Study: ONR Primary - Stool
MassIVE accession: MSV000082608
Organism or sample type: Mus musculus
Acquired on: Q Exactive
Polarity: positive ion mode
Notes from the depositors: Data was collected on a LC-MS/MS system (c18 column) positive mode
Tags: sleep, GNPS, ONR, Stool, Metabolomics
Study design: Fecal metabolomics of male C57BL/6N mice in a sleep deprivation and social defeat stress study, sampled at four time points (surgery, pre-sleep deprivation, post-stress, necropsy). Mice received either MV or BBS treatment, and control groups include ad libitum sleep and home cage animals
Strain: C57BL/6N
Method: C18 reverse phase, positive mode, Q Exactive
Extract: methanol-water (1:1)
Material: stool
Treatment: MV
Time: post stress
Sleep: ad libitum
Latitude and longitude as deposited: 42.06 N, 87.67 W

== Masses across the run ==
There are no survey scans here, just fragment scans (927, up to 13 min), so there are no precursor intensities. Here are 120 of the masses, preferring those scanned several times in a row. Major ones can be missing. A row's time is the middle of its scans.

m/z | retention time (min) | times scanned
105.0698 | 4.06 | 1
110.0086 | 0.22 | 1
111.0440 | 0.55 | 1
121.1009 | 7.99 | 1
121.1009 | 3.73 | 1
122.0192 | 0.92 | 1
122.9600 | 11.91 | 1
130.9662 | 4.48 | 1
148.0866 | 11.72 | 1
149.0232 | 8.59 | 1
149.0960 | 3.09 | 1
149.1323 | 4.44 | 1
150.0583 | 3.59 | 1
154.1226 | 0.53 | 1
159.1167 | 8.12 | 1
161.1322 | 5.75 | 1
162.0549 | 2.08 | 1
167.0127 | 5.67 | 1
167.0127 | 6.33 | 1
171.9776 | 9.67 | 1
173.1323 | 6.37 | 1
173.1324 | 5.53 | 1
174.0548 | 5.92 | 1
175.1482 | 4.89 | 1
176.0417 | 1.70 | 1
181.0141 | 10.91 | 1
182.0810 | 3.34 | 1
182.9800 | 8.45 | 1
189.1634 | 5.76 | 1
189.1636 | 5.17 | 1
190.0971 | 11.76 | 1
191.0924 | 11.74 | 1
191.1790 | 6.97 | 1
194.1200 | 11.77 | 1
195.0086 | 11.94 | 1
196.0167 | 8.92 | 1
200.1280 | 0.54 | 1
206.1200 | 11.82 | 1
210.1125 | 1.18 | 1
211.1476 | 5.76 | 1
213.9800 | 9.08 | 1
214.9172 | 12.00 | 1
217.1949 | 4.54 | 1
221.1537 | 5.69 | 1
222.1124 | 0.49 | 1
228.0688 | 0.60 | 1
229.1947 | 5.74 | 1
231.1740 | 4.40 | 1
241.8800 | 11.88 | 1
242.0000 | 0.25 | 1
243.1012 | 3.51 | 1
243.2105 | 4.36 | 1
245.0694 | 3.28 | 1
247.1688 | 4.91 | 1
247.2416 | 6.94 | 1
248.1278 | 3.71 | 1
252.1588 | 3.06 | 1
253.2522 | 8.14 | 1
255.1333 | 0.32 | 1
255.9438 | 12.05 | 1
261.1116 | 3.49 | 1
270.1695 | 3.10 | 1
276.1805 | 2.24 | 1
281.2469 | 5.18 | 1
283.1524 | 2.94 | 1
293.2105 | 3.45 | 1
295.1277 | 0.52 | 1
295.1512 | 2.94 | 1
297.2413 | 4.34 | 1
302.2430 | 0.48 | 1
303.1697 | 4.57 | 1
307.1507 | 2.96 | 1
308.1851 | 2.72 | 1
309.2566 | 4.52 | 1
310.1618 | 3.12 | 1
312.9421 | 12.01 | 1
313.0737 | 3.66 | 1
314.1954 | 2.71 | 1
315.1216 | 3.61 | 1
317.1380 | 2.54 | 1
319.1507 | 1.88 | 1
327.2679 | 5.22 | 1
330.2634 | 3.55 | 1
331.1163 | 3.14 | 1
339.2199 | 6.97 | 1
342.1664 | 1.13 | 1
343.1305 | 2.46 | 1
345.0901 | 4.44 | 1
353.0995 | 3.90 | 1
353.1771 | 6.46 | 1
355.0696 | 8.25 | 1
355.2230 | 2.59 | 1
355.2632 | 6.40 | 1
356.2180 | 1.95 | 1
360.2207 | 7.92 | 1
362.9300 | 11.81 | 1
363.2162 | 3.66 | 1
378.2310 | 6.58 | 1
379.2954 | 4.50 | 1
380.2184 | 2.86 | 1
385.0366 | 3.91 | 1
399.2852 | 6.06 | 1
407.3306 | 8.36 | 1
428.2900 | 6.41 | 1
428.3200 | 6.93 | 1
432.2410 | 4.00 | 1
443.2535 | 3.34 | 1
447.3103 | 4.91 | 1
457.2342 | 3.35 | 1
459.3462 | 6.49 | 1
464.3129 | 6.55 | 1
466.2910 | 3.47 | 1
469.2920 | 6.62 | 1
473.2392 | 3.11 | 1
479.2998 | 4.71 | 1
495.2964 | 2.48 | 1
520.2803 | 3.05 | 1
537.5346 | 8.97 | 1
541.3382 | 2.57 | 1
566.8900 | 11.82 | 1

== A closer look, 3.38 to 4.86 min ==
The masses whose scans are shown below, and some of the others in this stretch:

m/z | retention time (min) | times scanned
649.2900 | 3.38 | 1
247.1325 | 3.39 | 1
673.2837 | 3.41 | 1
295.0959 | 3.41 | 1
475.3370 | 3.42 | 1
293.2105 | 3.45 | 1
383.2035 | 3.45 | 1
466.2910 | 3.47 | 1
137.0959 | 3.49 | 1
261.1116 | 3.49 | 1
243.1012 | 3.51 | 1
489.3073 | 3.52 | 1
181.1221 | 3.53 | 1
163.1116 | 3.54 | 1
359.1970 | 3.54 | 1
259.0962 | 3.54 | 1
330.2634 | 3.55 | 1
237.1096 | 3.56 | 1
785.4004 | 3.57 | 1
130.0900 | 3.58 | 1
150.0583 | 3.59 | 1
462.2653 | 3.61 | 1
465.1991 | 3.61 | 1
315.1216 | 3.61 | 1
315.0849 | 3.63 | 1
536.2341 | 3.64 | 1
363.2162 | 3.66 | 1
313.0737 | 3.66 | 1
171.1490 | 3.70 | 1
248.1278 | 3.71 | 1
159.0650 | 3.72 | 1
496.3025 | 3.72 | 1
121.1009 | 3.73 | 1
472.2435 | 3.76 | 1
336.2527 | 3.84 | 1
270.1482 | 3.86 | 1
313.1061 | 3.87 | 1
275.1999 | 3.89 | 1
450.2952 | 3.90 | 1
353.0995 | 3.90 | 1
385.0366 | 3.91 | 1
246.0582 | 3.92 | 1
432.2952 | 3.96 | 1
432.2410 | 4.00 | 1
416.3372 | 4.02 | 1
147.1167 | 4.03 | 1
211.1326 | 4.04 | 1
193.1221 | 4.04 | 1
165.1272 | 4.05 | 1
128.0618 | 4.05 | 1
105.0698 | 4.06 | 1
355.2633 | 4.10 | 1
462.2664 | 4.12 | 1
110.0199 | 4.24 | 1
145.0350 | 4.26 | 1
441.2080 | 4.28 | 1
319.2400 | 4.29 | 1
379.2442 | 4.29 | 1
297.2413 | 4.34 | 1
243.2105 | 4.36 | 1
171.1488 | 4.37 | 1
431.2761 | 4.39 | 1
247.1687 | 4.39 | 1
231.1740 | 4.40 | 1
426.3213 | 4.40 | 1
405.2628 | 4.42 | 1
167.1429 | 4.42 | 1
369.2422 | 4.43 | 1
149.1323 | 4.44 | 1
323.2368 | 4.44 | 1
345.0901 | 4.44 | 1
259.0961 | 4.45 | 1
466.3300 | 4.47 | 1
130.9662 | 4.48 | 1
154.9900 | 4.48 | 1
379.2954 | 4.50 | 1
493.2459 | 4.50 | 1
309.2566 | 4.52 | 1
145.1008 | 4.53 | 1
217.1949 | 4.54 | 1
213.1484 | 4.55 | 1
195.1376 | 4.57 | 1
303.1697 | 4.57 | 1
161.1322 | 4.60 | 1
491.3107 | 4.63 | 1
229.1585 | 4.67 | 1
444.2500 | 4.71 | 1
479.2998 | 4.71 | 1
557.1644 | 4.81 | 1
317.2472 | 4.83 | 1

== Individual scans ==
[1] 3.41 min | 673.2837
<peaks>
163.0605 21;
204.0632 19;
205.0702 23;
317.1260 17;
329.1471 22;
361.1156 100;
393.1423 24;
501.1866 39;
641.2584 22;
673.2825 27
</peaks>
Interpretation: C34H42N4NaO9+; most likely C34H42N4O9 as [M+Na]+. No structure assigned. A better scan would help confirm this. Confidence 0.72.
Annotated peaks: 673.2825 precursor; 641.2584 C33H38N4NaO8+ loss of CH4O; 393.1423 C20H22N2NaO5+; 361.1156 C19H18N2NaO4+; 329.1471 C16H22N2NaO4+; 317.1260 C18H18N2NaO2+; 204.0632 C9H11NNaO3+

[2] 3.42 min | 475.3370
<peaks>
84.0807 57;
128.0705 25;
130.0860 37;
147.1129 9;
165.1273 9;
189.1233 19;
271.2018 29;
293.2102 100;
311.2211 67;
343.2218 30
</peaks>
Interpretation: Best ion formula, uncertain: C24H47N2O7+. Confidence 0.59.
Annotated peaks: 343.2218 C17H31N2O5+; 311.2211 C18H31O4+; 271.2018 C14H27N2O3+; 189.1233 C8H17N2O3+; 165.1273 C11H17O+; 147.1129 C6H15N2O2+; 130.0860 C6H12NO2+; 128.0705 C6H10NO2+; 84.0807 C5H10N+

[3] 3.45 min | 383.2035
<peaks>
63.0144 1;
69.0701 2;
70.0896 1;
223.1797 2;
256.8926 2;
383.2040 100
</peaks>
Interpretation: [M+H]+ of C24H30O2S, probably Sumarotene, CC(=Cc1ccc(S(C)(=O)=O)cc1)c1ccc2c(c1)C(C)(C)CCC2(C)C.

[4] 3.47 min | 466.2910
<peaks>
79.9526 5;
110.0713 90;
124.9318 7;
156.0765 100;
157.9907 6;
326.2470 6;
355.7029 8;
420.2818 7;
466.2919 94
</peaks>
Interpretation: Best ion formula, uncertain: C24H40N3O6+. Confidence 0.62.
Annotated peaks: 466.2919 precursor; 326.2470 C22H32NO+; 156.0765 C6H10N3O2+; 110.0713 C5H8N3+

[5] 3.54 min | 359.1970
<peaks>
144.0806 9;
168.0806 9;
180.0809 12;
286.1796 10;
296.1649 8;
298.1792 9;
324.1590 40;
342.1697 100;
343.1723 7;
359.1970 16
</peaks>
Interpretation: C20H27N2O4+; most likely C20H26N2O4 as [M+H]+. No structure assigned. Confidence 0.89.
Annotated peaks: 359.1970 precursor; 342.1697 C20H24NO4+ loss of NH3; 324.1590 C20H22NO3+ loss of H2O + NH3; 298.1792 C19H24NO2+ loss of CH3NO2; 296.1649 C19H22NO2+ loss of CH5NO2; 286.1796 C18H24NO2+ loss of C2H3NO2; 180.0809 C13H10N+; 168.0806 C12H10N+; 144.0806 C10H10N+
Possible structures for C20H26N2O4 [M+H]+ (probability): O=C(O)CCCCCCCC1NC(C(=O)O)Cc2c1[nH]c1ccccc21 (in silico): 0.17; not listed: 0.83

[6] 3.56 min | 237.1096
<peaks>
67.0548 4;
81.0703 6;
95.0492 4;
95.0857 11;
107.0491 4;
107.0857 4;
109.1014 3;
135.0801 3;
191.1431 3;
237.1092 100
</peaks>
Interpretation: Best ion formula, uncertain: C11H18NaO4+. Confidence 0.52.
Annotated peaks: 237.1092 precursor; 135.0801 C9H11O+; 109.1014 C8H13+; 107.0857 C8H11+; 107.0491 C7H7O+; 95.0857 C7H11+; 95.0492 C6H7O+; 81.0703 C6H9+; 67.0548 C5H7+

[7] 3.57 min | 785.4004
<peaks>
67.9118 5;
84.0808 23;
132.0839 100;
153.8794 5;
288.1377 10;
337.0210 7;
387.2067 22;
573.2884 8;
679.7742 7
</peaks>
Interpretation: C38H57N8O8S+; most likely C38H56N8O8S as [M+H]+. No structure assigned. Confidence 0.75.
Annotated peaks: 132.0839 C6H14NS+; 84.0808 C5H10N+
Possible structures for C38H56N8O8S [M+H]+ (probability): CSCCC(C(=O)NC(CCC(N)=O)C(=O)NC(C(=O)NC(Cc1c[nH]c2ccccc12)C(=O)N1CCCC1C(=O)N1CCCC1C(=O)O)C(C)C)N(C)C (in silico): 0.10; not listed: 0.90

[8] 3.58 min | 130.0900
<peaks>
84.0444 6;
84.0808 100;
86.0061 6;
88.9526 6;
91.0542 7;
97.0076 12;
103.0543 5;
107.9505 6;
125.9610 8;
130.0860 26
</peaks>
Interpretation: Unassigned.

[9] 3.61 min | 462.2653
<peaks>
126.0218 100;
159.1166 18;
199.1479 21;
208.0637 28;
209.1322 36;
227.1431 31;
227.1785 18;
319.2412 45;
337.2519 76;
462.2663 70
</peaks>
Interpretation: Best ion formula, uncertain: C26H40NO4S+. Confidence 0.64.
Annotated peaks: 462.2663 precursor; 337.2519 C24H33O+; 319.2412 C24H31+; 227.1785 C17H23+; 227.1431 C16H19O+; 209.1322 C16H17+; 208.0637 C7H14NO4S+; 199.1479 C15H19+; 159.1166 C12H15+; 126.0218 C2H8NO3S+

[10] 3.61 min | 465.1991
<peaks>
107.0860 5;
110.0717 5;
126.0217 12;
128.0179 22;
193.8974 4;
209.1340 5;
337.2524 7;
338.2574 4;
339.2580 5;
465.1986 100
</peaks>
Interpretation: The ion is C24H30N2NaO6+. This ion alone may not settle the call.

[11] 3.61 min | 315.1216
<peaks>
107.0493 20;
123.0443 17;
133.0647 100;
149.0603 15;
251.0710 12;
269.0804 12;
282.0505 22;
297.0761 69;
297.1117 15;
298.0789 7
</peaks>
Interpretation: C18H19O5+; most likely C18H18O5 as [M+H]+. No structure assigned. Confidence 0.81.
Annotated peaks: 297.1117 C18H17O4+ loss of H2O; 269.0804 C16H13O4+ loss of C2H6O; 251.0710 C16H11O3+; 149.0603 C9H9O2+; 133.0647 C9H9O+; 123.0443 C7H7O2+; 107.0493 C7H7O+
Possible structures for C18H18O5 [M+H]+ (probability): 5-Hydroxyenterolactone, O=C1OCC(Cc2cccc(O)c2)C1Cc1cc(O)cc(O)c1: 0.12; 6-Hydroxyenterolactone, O=C1OCC(Cc2cccc(O)c2)C1Cc1cc(O)ccc1O: 0.09; 4-Hydroxyenterolactone, O=C1OCC(Cc2cccc(O)c2)C1Cc1ccc(O)c(O)c1: 0.05; 2-Hydroxyenterolactone, O=C1OCC(Cc2cccc(O)c2)C1Cc1cccc(O)c1O: 0.03; not listed: 0.71

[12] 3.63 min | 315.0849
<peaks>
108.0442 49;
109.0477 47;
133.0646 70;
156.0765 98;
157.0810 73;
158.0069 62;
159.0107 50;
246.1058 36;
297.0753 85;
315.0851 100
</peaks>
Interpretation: Best ion formula, uncertain: C17H15O6+. A better scan would help confirm this.

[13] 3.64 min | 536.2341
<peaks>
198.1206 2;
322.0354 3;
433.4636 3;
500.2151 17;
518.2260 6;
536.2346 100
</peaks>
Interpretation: Best ion formula, uncertain: C24H34N5O9+. Confidence 0.53.
Annotated peaks: 536.2346 precursor; 518.2260 C24H32N5O8+ loss of H2O; 500.2151 C24H30N5O7+ loss of 2 H2O
Possible structures for C24H33N5O9 [M+H]+ (probability): Cc1cc2nc3c(=O)[nH]c(=O)nc-3n(CCCCCCC(=O)O)c2cc1NCC(O)C(O)C(O)C(O)CO: 0.23; not listed: 0.77

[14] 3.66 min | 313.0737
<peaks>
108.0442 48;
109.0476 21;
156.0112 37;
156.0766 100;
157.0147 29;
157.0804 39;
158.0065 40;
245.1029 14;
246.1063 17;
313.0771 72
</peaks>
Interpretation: Fragments with one fitting formula: 156.0766 C6H10N3O2+, 108.0442 C6H6NO+.

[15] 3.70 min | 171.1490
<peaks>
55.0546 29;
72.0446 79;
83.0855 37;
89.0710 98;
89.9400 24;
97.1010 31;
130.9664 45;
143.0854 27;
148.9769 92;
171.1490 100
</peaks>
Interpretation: [M+H]+ of C9H18N2O; best candidate, uncertain: 3-Cyclohexyl-1,1-dimethylurea, CN(C)C(=O)NC1CCCCC1. Confidence 0.58.
Annotated peaks: 171.1490 precursor; 97.1010 C7H13+ loss of C2H6N2O; 89.0710 C3H9N2O+ loss of C6H10; 83.0855 C6H11+ loss of C3H8N2O; 72.0446 C3H6NO+ loss of C6H13N; 55.0546 C4H7+
Possible structures for C9H18N2O [M+H]+ (probability): 3-Cyclohexyl-1,1-dimethylurea, CN(C)C(=O)NC1CCCCC1: 0.58; not listed: 0.42

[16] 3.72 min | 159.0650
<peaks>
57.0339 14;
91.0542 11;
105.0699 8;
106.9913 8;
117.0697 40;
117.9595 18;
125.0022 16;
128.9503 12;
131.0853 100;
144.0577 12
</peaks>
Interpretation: Best ion formula, uncertain: C7H11O4+. A better scan would help confirm this.

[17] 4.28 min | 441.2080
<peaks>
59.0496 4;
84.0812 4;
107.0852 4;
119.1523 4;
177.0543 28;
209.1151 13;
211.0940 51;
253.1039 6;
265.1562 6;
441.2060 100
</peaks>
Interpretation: Fragments with one fitting formula: 107.0852 C8H11+, 84.0812 C5H10N+, 59.0496 C3H7O+. Ranked ion formulas (unconfirmed): C20H34NaO9+, score 0.17.

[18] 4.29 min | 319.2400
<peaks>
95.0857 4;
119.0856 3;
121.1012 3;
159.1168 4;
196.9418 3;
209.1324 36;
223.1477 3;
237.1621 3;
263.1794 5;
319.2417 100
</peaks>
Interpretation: Best ion formula, uncertain: C24H31+. Confidence 0.69.
Annotated peaks: 319.2417 precursor; 263.1794 C20H23+ loss of C4H8; 223.1477 C17H19+ loss of C7H12; 209.1324 C16H17+; 159.1168 C12H15+; 121.1012 C9H13+; 119.0856 C9H11+; 95.0857 C7H11+

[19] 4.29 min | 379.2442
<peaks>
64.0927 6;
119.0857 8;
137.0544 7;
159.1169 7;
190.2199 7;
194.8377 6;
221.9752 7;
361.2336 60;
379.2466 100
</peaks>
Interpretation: C20H36NaO5+; most likely C20H36O5 as [M+Na]+. No structure assigned. A better scan would help confirm this. Confidence 0.75.
Annotated peaks: 379.2466 precursor; 361.2336 C20H34NaO4+ loss of H2O; 159.1169 C12H15+; 119.0857 C9H11+
Possible structures for C20H36O5 [M+Na]+ (probability): 13,14-dihydro Prostaglandin E1, CCCCCC(O)CCC1C(O)CC(=O)C1CCCCCCC(=O)O: 0.26; not listed: 0.74

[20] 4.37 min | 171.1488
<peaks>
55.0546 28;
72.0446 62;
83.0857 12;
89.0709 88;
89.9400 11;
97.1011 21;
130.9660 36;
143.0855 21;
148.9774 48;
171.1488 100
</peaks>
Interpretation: [M+H]+ of C9H18N2O; best candidate, uncertain: 3-Cyclohexyl-1,1-dimethylurea, CN(C)C(=O)NC1CCCCC1. Confidence 0.58.
Annotated peaks: 171.1488 precursor; 97.1011 C7H13+ loss of C2H6N2O; 89.0709 C3H9N2O+ loss of C6H10; 83.0857 C6H11+ loss of C3H8N2O; 72.0446 C3H6NO+ loss of C6H13N; 55.0546 C4H7+
Possible structures for C9H18N2O [M+H]+ (probability): 3-Cyclohexyl-1,1-dimethylurea, CN(C)C(=O)NC1CCCCC1: 0.58; not listed: 0.42

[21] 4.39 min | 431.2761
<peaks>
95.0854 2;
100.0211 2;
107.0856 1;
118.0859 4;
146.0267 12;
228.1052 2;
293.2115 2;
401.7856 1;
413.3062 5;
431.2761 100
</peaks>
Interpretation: The ion is C24H40NaO5+. A better scan would help confirm this.

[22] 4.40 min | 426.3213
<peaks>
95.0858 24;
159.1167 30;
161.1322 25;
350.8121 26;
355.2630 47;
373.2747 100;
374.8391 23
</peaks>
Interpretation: [M+NH4]+ of C24H40O5; a weak lead is cholic acid, CC(CCC(=O)O)C1CCC2C3C(O)CC4CC(O)CCC4(C)C3CC(O)C12C or something close to it. Confidence 0.66. Class: Steroids and steroid derivatives.
Annotated peaks: 373.2747 C24H37O3+ loss of 2 H2O + NH3; 355.2630 C24H35O2+; 161.1322 C12H17+; 159.1167 C12H15+; 95.0858 C7H11+

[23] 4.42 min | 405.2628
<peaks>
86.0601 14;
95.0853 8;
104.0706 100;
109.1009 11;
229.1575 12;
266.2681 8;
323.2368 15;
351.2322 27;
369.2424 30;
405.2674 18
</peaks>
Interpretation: Best ion formula, uncertain: C24H37O5+. Some main peaks are unassigned, so the spectrum may be mixed.

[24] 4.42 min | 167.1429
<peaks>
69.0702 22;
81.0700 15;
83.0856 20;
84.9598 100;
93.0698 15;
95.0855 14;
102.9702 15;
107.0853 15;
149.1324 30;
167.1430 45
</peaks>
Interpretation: The ion is C11H19O+. Confidence 1.00.
Annotated peaks: 167.1430 precursor; 149.1324 C11H17+ loss of H2O; 107.0853 C8H11+ loss of C3H8O; 95.0855 C7H11+ loss of C4H8O; 93.0698 C7H9+ loss of C4H10O; 83.0856 C6H11+ loss of C5H8O; 81.0700 C6H9+ loss of C5H10O; 69.0702 C5H9+ loss of C6H10O

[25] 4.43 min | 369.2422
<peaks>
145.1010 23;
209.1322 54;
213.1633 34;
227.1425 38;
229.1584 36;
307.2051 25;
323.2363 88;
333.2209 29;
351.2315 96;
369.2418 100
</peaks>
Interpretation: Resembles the [M+H-2H2O]+ spectrum of 3-alpha-7-beta-12-keto (CC(CCC(=O)O)C1CCC2C3C(O)CC4CC(O)CCC4(C)C3CC(=O)C12C, m/z 371.2581); the precursor differs by -H2. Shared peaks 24, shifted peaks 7. Ion formula C24H33O3+. Treat the relationship as a lead only.
Annotated peaks: 369.2418 precursor; 351.2315 C24H31O2+ loss of H2O; 333.2209 C24H29O+ loss of 2 H2O; 323.2363 C23H31O+ loss of CH2O2; 229.1584 C16H21O+; 227.1425 C16H19O+; 213.1633 C16H21+; 209.1322 C16H17+; 145.1010 C11H13+

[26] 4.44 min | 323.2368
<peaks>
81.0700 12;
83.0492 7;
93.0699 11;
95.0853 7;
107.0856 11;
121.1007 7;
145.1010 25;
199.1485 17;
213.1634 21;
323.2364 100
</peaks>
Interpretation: The ion is C23H31O+. Confidence 0.97.
Annotated peaks: 323.2364 precursor; 213.1634 C16H21+; 199.1485 C15H19+; 145.1010 C11H13+; 121.1007 C9H13+; 107.0856 C8H11+; 95.0853 C7H11+; 93.0699 C7H9+; 83.0492 C5H7O+; 81.0700 C6H9+

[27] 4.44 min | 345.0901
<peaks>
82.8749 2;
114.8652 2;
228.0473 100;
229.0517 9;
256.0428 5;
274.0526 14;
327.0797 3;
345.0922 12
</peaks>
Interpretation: C17H17N2O4S+; most likely C17H16N2O4S as [M+H]+. No structure assigned. A better scan would help confirm this. Confidence 0.75.
Annotated peaks: 345.0922 precursor; 274.0526 C14H12NO3S+ loss of C3H5NO; 256.0428 C14H10NO2S+ loss of C3H7NO2; 228.0473 C13H10NOS+

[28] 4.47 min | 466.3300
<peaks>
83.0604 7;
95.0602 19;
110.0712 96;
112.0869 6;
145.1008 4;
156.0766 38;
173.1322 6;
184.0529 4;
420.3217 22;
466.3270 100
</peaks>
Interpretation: Fragments with one fitting formula: 173.1322 C13H17+, 156.0766 C6H10N3O2+, 112.0869 C5H10N3+, 110.0712 C5H8N3+, 95.0602 C5H7N2+, 83.0604 C4H7N2+.

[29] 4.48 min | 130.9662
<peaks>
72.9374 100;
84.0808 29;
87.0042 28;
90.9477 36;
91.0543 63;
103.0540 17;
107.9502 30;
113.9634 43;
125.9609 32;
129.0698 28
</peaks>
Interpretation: Reads as inorganic or metal-containing ion. Confidence 0.80.

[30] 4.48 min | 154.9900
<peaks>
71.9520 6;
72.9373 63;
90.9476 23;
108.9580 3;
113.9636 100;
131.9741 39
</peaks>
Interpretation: Reads as inorganic or metal-containing ion. Confidence 0.80.

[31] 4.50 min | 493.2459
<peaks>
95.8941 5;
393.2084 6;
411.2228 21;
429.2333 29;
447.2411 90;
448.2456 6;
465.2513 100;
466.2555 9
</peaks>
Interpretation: Neutral losses: CO to 465.2513, CH2O2 to 447.2411.

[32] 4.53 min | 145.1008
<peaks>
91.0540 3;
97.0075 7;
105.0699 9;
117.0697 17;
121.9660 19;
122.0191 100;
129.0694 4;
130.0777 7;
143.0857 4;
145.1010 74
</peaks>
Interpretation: The ion is C11H13+. Some main peaks are unassigned, so the spectrum may be mixed.

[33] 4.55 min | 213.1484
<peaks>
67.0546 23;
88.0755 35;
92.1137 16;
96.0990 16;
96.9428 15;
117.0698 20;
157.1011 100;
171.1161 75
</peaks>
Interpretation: The ion is C12H21O3+. A better scan would help confirm this.

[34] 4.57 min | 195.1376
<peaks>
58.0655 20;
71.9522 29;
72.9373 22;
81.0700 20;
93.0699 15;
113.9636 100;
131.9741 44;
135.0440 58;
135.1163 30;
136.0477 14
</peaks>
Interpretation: C12H19O2+; most likely C12H18O2 as [M+H]+. No structure assigned. Some main peaks are unassigned, so the spectrum may be mixed.

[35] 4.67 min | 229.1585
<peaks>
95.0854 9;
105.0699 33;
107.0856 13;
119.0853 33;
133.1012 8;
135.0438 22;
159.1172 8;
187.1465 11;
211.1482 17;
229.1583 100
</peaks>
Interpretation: The ion is C16H21O+. Confidence 0.99.
Annotated peaks: 229.1583 precursor; 211.1482 C16H19+ loss of H2O; 159.1172 C12H15+ loss of C4H6O; 133.1012 C10H13+ loss of C6H8O; 119.0853 C9H11+; 107.0856 C8H11+; 105.0699 C8H9+; 95.0854 C7H11+

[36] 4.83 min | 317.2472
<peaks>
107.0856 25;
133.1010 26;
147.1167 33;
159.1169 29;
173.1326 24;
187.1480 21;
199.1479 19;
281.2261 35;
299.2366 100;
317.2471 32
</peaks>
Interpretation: C21H33O2+; most likely C21H32O2 as [M+H]+. No structure assigned. Confidence 0.77.
Annotated peaks: 317.2471 precursor; 299.2366 C21H31O+ loss of H2O; 281.2261 C21H29+ loss of 2 H2O; 199.1479 C15H19+; 187.1480 C14H19+; 173.1326 C13H17+; 159.1169 C12H15+; 147.1167 C11H15+; 133.1010 C10H13+; 107.0856 C8H11+
Possible structures for C21H32O2 [M+H]+ (probability): 5beta-pregnan-3,20-dione, CC(=O)C1CCC2C3CCC4CC(=O)CCC4(C)C3CCC12C: 0.19; CC1=C2CC(O)CCC2(C)C2CCC3(C)C(=O)C(C)CC3C2C1: 0.11; CC1=C2CCC3C(CCC4(C)C3CCC4(C)O)C2(C)CCC1=O: 0.05; Aglawone, CC=C1C(=O)CC2C3CCC4CC(O)CCC4(C)C3CCC12C: 0.04; CC(=O)C1(C)CCC2C3CCC4CC(O)CCC45C(CC21C)C35: 0.04; not listed: 0.57

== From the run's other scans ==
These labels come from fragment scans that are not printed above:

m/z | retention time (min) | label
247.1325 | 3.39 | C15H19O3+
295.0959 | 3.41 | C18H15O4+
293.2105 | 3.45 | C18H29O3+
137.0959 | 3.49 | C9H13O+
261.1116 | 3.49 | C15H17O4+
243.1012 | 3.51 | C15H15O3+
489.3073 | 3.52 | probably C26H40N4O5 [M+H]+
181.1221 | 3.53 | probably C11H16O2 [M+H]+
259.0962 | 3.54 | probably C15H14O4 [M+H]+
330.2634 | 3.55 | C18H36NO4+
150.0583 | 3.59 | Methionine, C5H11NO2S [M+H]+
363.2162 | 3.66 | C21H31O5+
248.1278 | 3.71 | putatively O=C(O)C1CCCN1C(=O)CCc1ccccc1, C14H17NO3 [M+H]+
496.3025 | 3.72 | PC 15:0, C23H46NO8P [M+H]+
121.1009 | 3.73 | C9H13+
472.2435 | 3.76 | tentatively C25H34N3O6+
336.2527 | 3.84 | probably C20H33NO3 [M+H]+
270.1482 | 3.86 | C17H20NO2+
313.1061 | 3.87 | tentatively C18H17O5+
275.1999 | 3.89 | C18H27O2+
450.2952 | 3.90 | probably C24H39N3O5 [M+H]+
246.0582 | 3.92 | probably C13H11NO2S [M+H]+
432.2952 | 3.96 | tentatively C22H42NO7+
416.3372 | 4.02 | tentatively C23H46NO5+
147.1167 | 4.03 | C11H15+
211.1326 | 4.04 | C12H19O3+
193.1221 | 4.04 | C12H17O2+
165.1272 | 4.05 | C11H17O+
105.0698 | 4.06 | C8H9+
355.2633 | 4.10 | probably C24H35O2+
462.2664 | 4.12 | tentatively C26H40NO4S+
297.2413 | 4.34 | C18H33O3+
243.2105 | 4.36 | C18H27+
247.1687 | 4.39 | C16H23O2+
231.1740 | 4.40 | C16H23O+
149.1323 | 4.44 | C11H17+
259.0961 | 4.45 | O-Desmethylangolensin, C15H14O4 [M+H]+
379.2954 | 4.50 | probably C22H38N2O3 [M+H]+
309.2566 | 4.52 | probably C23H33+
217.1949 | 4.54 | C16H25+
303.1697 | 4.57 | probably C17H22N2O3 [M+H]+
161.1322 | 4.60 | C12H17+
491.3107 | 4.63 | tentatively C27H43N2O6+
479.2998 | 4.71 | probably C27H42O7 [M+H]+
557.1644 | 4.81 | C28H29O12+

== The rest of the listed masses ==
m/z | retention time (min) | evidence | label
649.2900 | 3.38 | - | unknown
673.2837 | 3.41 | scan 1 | probably C34H42N4O9 [M+Na]+
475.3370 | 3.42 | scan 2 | tentatively C24H47N2O7+
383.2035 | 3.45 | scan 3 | likely Sumarotene, C24H30O2S [M+H]+
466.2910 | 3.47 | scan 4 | tentatively C24H40N3O6+
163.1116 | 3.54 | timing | probably [M+H-H2O]+ of the molecule that gives 181.1221 (C11H16O2)
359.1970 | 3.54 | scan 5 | probably C20H26N2O4 [M+H]+
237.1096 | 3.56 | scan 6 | tentatively C11H18NaO4+
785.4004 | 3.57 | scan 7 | probably C38H56N8O8S [M+H]+
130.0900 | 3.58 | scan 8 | unknown
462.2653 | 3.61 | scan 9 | tentatively C26H40NO4S+
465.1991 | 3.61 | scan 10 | probably C24H30N2NaO6+
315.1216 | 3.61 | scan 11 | probably C18H18O5 [M+H]+
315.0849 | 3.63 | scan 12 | tentatively C17H15O6+
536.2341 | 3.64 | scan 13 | tentatively C24H34N5O9+
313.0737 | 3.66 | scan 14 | unknown
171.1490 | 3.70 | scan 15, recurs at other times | tentatively 3-Cyclohexyl-1,1-dimethylurea, C9H18N2O [M+H]+ (perhaps background, or a peak's tail)
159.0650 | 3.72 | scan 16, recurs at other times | tentatively C7H11O4+ (perhaps background, or a peak's tail)
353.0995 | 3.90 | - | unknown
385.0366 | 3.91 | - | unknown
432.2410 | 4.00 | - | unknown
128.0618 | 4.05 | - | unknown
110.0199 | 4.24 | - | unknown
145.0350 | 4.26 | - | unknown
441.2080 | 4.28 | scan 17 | unknown
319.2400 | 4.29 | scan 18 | tentatively C24H31+
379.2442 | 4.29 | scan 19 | probably C20H36O5 [M+Na]+
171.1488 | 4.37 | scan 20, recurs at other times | tentatively 3-Cyclohexyl-1,1-dimethylurea, C9H18N2O [M+H]+ (perhaps background, or a peak's tail)
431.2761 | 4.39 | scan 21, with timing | probably [M+Na]+ of the molecule that gives 426.3213 (tentatively cholic acid or an isomer)
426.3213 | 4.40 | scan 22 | tentatively cholic acid or an isomer, C24H40O5 [M+NH4]+
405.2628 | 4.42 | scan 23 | tentatively C24H37O5+ (the spectrum may be mixed)
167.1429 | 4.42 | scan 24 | C11H19O+
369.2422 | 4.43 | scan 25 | C24H33O3+
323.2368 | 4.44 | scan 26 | C23H31O+
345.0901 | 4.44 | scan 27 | probably C17H16N2O4S [M+H]+
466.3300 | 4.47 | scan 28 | unknown
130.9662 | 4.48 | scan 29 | probably an inorganic or metal-containing ion
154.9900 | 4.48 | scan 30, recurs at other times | probably an inorganic or metal-containing ion (perhaps background, or a peak's tail)
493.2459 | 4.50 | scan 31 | unknown
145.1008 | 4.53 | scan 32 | probably C11H13+ (the spectrum may be mixed)
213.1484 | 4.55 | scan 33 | probably C12H21O3+
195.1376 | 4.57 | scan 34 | probably C12H18O2 [M+H]+ (the spectrum may be mixed)
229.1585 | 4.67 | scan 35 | C16H21O+
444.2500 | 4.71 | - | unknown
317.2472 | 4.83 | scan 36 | probably C21H32O2 [M+H]+

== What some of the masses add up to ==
- At 3.53 min, 2 masses probably come from one molecule, C11H16O2: 181.1221 [M+H]+ and 163.1116 [M+H-H2O]+.
- At 4.40 min, 2 masses probably come from one molecule, tentatively cholic acid or an isomer (C24H40O5): 426.3213 [M+NH4]+ and 431.2761 [M+Na]+.